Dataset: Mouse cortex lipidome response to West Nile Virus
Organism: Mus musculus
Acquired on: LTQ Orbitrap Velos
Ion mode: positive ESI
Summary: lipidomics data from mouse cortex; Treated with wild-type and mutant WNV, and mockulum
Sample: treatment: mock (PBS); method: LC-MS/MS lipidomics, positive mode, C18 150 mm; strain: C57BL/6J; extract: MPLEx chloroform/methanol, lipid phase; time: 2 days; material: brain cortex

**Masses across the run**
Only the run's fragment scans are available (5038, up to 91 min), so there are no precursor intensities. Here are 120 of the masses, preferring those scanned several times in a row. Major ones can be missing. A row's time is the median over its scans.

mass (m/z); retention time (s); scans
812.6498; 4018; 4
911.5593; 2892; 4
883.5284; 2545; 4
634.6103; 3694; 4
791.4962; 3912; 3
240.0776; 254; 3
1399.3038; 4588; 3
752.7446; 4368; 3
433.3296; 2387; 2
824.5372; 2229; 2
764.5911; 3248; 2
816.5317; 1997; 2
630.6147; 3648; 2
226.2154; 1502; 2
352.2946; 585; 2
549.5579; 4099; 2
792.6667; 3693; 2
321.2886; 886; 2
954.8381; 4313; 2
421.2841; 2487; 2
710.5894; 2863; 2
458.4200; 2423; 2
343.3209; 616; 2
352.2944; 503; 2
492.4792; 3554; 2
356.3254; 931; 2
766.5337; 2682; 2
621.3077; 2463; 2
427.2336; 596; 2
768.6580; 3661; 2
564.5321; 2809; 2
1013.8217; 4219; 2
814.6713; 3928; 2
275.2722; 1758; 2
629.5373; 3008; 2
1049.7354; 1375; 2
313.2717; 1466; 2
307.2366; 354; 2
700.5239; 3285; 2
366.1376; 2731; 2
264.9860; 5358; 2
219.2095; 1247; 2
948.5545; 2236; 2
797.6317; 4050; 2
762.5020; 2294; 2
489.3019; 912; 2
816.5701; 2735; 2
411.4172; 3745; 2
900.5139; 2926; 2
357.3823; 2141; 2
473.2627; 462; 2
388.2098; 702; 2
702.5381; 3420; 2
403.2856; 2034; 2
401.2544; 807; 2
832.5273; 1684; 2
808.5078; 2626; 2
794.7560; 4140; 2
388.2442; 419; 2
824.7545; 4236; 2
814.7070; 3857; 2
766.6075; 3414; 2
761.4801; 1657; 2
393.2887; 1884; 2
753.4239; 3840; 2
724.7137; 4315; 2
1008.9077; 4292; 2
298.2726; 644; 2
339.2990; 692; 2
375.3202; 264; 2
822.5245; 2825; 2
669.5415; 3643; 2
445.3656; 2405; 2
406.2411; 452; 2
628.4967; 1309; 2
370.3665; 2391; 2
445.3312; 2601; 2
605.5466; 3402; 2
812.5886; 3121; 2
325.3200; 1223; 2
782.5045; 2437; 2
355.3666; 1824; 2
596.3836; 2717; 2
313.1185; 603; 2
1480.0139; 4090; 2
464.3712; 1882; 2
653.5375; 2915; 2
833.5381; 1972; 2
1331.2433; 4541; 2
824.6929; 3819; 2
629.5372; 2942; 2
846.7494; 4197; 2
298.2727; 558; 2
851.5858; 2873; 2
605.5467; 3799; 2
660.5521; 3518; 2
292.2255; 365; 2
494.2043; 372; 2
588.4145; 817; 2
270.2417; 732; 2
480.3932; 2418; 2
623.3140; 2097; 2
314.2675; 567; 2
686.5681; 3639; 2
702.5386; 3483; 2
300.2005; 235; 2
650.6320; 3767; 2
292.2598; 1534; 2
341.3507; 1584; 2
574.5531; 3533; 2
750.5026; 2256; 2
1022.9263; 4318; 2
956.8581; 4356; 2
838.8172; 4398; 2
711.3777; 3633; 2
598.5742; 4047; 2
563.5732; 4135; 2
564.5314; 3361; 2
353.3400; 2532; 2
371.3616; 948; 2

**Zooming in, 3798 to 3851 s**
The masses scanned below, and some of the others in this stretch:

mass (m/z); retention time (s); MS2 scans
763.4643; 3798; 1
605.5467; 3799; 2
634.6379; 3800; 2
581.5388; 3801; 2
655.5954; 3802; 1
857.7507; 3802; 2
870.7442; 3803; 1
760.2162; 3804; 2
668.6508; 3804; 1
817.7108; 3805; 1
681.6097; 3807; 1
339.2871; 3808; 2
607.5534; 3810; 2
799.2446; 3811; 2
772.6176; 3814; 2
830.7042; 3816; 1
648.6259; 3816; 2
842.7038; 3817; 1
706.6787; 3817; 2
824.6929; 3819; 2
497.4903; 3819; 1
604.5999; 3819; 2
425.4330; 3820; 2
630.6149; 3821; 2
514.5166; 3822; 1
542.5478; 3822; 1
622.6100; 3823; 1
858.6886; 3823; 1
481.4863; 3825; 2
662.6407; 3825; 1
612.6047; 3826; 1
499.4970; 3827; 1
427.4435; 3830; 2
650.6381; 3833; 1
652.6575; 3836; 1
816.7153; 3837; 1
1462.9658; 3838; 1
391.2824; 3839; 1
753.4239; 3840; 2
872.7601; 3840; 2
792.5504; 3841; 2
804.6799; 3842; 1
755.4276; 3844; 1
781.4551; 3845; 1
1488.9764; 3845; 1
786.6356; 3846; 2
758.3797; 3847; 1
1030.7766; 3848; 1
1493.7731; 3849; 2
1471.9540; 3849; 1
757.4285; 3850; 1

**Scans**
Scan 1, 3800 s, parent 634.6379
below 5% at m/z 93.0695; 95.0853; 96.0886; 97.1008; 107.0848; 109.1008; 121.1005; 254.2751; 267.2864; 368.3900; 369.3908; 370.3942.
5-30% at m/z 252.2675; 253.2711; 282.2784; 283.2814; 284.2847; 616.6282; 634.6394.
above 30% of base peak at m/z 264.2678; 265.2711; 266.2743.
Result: Best ion formula, uncertain: C42H82NO2+. The selected precursor is its M+2 isotope peak.

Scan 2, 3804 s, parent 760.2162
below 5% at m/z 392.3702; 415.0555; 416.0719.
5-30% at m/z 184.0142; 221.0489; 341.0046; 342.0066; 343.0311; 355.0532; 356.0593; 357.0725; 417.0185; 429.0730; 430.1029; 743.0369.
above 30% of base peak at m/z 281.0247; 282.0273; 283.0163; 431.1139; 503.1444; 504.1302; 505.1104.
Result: Likely siloxane background ion. A better scan would help confirm this. Estimated probability 0.93.

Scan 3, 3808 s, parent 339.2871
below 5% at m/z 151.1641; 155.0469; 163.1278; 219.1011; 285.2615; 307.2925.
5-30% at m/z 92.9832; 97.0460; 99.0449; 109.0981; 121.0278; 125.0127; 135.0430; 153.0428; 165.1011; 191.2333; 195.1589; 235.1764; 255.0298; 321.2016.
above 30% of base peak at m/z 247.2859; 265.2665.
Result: Composition C21H39O3+; not identified further. A better scan would help confirm this. Much of the strong signal is not assigned to this ion.

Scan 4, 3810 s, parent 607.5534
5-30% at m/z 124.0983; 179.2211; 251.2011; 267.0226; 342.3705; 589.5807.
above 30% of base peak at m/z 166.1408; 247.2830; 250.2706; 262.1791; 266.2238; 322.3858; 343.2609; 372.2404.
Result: Best ion formula, uncertain: C39H73O4+. The selected precursor is its M+2 isotope peak.

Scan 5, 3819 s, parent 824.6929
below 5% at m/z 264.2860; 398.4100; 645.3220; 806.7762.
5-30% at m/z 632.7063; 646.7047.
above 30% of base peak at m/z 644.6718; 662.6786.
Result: Lipid HexCer 43:2;O2 (C49H93NO8, [M+H]+); chains and positions are not fixed. A better scan would help confirm this. Estimated probability 0.92.
Peaks:
  632.7063 = C44H90N+ loss of C5H4O8
  644.6718 = C44H86NO+ loss of C5H8O7
  662.6786 = C44H88NO2+ loss of C5H6O6

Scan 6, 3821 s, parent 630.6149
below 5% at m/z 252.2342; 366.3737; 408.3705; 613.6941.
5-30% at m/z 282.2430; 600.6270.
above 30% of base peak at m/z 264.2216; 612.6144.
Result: Composition C42H80NO2+; not identified further. A better scan would help confirm this. Much of the strong signal is not assigned to this ion.

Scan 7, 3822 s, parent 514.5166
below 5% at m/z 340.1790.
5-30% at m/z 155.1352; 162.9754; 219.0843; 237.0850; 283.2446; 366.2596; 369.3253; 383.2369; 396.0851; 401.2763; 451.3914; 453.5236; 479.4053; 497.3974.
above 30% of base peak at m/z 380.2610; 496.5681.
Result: Best ion formula, uncertain: C32H68NO3+. A better scan would help confirm this. Much of the strong signal is not assigned to this ion.

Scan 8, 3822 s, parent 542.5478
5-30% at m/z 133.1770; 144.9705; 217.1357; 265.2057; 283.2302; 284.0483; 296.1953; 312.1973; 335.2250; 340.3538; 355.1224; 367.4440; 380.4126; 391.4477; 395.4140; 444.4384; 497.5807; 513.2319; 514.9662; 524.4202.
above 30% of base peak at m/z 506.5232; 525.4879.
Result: Best ion formula, uncertain: C34H72NO3+. Much of the strong signal is not assigned to this ion.

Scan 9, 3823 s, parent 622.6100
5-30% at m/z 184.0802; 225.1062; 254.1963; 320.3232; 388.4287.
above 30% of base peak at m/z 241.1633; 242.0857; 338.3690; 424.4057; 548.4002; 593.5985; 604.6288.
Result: Best ion formula, uncertain: C40H80NO3+. A better scan would help confirm this.

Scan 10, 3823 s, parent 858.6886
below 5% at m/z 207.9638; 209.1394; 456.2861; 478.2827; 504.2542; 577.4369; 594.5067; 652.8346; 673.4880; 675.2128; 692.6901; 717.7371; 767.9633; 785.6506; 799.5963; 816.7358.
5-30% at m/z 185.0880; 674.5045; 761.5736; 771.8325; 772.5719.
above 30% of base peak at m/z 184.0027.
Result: Best ion formula, uncertain: C49H97NO8P+. A better scan would help confirm this.

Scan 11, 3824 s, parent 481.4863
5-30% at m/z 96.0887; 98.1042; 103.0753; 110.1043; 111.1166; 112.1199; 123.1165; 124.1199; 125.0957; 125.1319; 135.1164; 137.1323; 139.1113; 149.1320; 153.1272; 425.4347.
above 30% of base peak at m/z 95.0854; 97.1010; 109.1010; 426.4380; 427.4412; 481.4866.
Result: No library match. Formula: undetermined. Fragments with one fitting formula: 153.1272 C10H17O+, 149.1320 C11H17+, 139.1113 C9H15O+, 137.1323 C10H17+, 135.1164 C10H15+, 125.1319 C9H17+, 125.0957 C8H13O+, 123.1165 C9H15+, 111.1166 C8H15+, 109.1010 C8H13+, 103.0753 C5H11O2+, 97.1010 C7H13+, 95.0854 C7H11+.

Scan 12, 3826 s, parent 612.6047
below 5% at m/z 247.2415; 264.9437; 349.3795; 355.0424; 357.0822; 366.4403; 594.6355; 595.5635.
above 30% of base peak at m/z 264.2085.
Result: Best ion formula, uncertain: C42H78NO+. This ion alone may not settle the call. Much of the strong signal is not assigned to this ion.

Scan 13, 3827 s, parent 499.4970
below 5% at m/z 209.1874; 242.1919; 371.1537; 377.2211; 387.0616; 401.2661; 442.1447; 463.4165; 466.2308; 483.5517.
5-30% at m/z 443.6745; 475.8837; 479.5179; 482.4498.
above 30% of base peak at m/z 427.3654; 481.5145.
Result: Best ion formula, uncertain: C32H65O3+. The selected precursor is its M+2 isotope peak.

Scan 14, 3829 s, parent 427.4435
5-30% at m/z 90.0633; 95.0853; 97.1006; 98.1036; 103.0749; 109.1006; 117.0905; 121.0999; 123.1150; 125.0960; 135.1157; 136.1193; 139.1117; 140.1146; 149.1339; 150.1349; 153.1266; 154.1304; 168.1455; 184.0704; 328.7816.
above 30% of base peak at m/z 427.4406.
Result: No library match. Formula: undetermined. Fragments with one fitting formula: 139.1117 C9H15O+, 125.0960 C8H13O+, 109.1006 C8H13+, 97.1006 C7H13+, 95.0853 C7H11+.

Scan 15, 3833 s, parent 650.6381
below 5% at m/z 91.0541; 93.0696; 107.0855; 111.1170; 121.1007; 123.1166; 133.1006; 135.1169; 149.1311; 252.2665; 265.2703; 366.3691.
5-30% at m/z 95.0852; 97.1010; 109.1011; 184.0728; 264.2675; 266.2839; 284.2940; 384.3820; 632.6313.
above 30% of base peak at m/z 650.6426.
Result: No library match. Formula: undetermined. Mass differences fit H2O to 632.6313. Fragments with one fitting formula: 135.1169 C10H15+, 133.1006 C10H13+, 123.1166 C9H15+, 121.1007 C9H13+, 111.1170 C8H15+, 109.1011 C8H13+, 107.0855 C8H11+, 97.1010 C7H13+, 95.0852 C7H11+, 93.0696 C7H9+, 91.0541 C7H7+.

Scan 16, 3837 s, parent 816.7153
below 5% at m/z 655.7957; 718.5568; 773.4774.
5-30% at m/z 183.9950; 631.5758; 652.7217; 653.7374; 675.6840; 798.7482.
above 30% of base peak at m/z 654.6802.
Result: Best ion formula, uncertain: C48H96NO8+. The selected precursor is its M+2 isotope peak.

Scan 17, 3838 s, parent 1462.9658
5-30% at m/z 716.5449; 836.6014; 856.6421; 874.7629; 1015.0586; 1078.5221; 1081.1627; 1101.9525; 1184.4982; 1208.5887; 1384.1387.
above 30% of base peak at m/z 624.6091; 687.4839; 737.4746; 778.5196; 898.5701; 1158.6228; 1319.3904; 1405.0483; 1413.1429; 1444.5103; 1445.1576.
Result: Best ion formula, uncertain: C81H142NO17P2+. A better scan would help confirm this. Much of the strong signal is not assigned to this ion.

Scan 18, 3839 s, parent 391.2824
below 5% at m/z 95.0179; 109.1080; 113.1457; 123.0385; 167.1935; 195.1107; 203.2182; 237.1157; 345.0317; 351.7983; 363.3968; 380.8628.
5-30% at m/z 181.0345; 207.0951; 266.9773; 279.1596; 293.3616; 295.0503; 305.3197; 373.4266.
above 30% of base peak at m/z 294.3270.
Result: Best ion formula, uncertain: C24H39O4+. A better scan would help confirm this. Much of the strong signal is not assigned to this ion.

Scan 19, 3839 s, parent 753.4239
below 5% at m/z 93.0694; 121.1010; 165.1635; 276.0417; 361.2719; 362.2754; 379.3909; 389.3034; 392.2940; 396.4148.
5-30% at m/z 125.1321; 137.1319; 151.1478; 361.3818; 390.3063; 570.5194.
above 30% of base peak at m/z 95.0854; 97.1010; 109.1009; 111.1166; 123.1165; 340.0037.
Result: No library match. Formula: undetermined. Fragments with one fitting formula: 151.1478 C11H19+, 137.1319 C10H17+, 125.1321 C9H17+, 123.1165 C9H15+, 111.1166 C8H15+, 109.1009 C8H13+, 97.1010 C7H13+, 95.0854 C7H11+.

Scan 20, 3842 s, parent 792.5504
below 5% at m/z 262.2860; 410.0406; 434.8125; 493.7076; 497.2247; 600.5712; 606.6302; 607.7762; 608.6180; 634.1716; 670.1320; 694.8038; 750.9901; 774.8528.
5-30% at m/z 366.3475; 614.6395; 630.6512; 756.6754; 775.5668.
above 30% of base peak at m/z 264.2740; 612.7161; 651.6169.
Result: Composition C45H79NO8P+; not identified further. A better scan would help confirm this. Much of the strong signal is not assigned to this ion.

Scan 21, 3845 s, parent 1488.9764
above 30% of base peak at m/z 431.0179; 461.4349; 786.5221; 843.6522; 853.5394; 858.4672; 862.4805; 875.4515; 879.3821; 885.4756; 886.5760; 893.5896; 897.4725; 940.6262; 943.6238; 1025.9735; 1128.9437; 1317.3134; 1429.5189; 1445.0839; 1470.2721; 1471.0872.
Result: Best ion formula, uncertain: C83H144NO17P2+. A better scan would help confirm this. Much of the strong signal is not assigned to this ion.

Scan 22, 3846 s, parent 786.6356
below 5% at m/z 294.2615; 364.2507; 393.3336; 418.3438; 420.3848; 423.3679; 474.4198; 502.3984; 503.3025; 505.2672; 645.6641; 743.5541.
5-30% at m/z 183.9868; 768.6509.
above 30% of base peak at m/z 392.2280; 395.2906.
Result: Composition C45H89NO7P+; not identified further. A better scan would help confirm this.

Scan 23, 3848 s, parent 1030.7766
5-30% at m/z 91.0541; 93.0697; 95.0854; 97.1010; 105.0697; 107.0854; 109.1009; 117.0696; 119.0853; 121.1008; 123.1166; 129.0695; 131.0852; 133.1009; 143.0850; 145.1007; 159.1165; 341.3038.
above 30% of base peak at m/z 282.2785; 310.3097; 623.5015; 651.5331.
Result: Best ion formula, uncertain: C61H109NO9P+. A better scan would help confirm this. Estimated probability 0.70.
Peaks:
  91.0541 = C7H7+
  93.0697 = C7H9+
  95.0854 = C7H11+
  97.1010 = C7H13+
  105.0697 = C8H9+
  107.0854 = C8H11+
  109.1009 = C8H13+
  117.0696 = C9H9+
  119.0853 = C9H11+
  121.1008 = C9H13+
  123.1166 = C9H15+
  129.0695 = C10H9+
  131.0852 = C10H11+
  133.1009 = C10H13+
  143.0850 = C11H11+
  145.1007 = C11H13+
  159.1165 = C12H15+
  282.2785 = C18H36NO+
  310.3097 = C20H40NO+
  341.3038 = C21H41O3+
Ranked candidates for C61H108NO9P [M+H]+:
  CCC=CCC=CCC=CCCCCCCCCCC(=O)OCC(COP(=O)(O)OCCNC(=O)CCCCCCCCCCCCCCC)OC(=O)CCCCCCCCCC=CCC=CCC=CCC, p=0.06
  CCC=CCC=CCC=CCC=CCC=CCC=CCCCCCCCCCCCCCCCCC(=O)OCC(COP(=O)(O)OCCNC(=O)CCCCCCCCCCCCCCC)OC(=O)CCC, p=0.03
  CCC=CCC=CCC=CCCCCCCCCCC(=O)OC(COC(=O)CCCCCCC=CCC=CCC=CCCCCC)COP(=O)(O)OCCNC(=O)CCCCCCCCCCCCCCC, p=0.03
  not listed, p=0.88

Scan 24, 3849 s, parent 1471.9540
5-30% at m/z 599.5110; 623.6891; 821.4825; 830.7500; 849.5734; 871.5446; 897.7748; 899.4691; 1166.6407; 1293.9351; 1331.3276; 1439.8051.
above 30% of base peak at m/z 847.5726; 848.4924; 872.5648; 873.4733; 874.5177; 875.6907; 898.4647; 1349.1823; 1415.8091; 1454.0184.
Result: Best ion formula, uncertain: C81H142NaO17P2+. A better scan would help confirm this. Much of the strong signal is not assigned to this ion.

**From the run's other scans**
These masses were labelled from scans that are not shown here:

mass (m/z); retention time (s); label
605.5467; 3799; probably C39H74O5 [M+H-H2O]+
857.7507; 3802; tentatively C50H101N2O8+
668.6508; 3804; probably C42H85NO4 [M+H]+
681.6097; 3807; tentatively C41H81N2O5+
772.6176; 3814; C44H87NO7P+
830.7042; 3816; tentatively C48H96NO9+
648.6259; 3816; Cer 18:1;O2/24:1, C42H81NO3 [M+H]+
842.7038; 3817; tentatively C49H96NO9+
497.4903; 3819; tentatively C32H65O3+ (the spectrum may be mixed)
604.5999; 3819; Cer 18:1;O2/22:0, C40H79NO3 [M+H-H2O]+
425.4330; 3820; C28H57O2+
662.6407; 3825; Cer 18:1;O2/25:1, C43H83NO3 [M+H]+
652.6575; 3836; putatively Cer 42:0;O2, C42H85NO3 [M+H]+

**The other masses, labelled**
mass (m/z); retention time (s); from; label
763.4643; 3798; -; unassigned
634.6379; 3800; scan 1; perhaps an isotope peak of C42H82NO2+
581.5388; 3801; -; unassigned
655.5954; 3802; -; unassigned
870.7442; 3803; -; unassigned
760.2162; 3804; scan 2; probably a siloxane background ion
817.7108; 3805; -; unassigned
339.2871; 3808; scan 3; probably C21H39O3+ (the spectrum may be mixed)
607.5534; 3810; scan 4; perhaps an isotope peak of C39H73O4+
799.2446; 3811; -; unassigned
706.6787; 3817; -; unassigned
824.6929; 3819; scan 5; likely HexCer 43:2;O2, C49H93NO8 [M+H]+
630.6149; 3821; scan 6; probably C42H80NO2+ (the spectrum may be mixed)
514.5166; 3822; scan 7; tentatively C32H68NO3+ (the spectrum may be mixed)
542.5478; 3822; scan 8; tentatively C34H72NO3+ (the spectrum may be mixed)
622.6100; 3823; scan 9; tentatively C40H80NO3+
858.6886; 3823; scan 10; tentatively C49H97NO8P+
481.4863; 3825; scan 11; unassigned
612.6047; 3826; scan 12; tentatively C42H78NO+ (the spectrum may be mixed)
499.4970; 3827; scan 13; perhaps an isotope peak of C32H65O3+
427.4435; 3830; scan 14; unassigned
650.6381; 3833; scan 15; unassigned
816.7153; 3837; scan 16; perhaps an isotope peak of C48H96NO8+
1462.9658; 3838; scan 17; tentatively C81H142NO17P2+ (the spectrum may be mixed)
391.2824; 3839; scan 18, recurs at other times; tentatively C24H39O4+ (the spectrum may be mixed) (perhaps background, or a peak's tail)
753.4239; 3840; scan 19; unassigned
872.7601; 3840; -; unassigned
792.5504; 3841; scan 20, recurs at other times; probably C45H79NO8P+ (the spectrum may be mixed) (perhaps background, or a peak's tail)
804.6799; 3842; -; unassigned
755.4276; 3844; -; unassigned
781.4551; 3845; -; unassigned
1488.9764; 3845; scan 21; tentatively C83H144NO17P2+ (the spectrum may be mixed)
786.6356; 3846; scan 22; probably C45H89NO7P+
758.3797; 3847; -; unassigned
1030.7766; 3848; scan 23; tentatively C61H109NO9P+
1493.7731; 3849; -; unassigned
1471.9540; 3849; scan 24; tentatively C81H142NaO17P2+ (the spectrum may be mixed)
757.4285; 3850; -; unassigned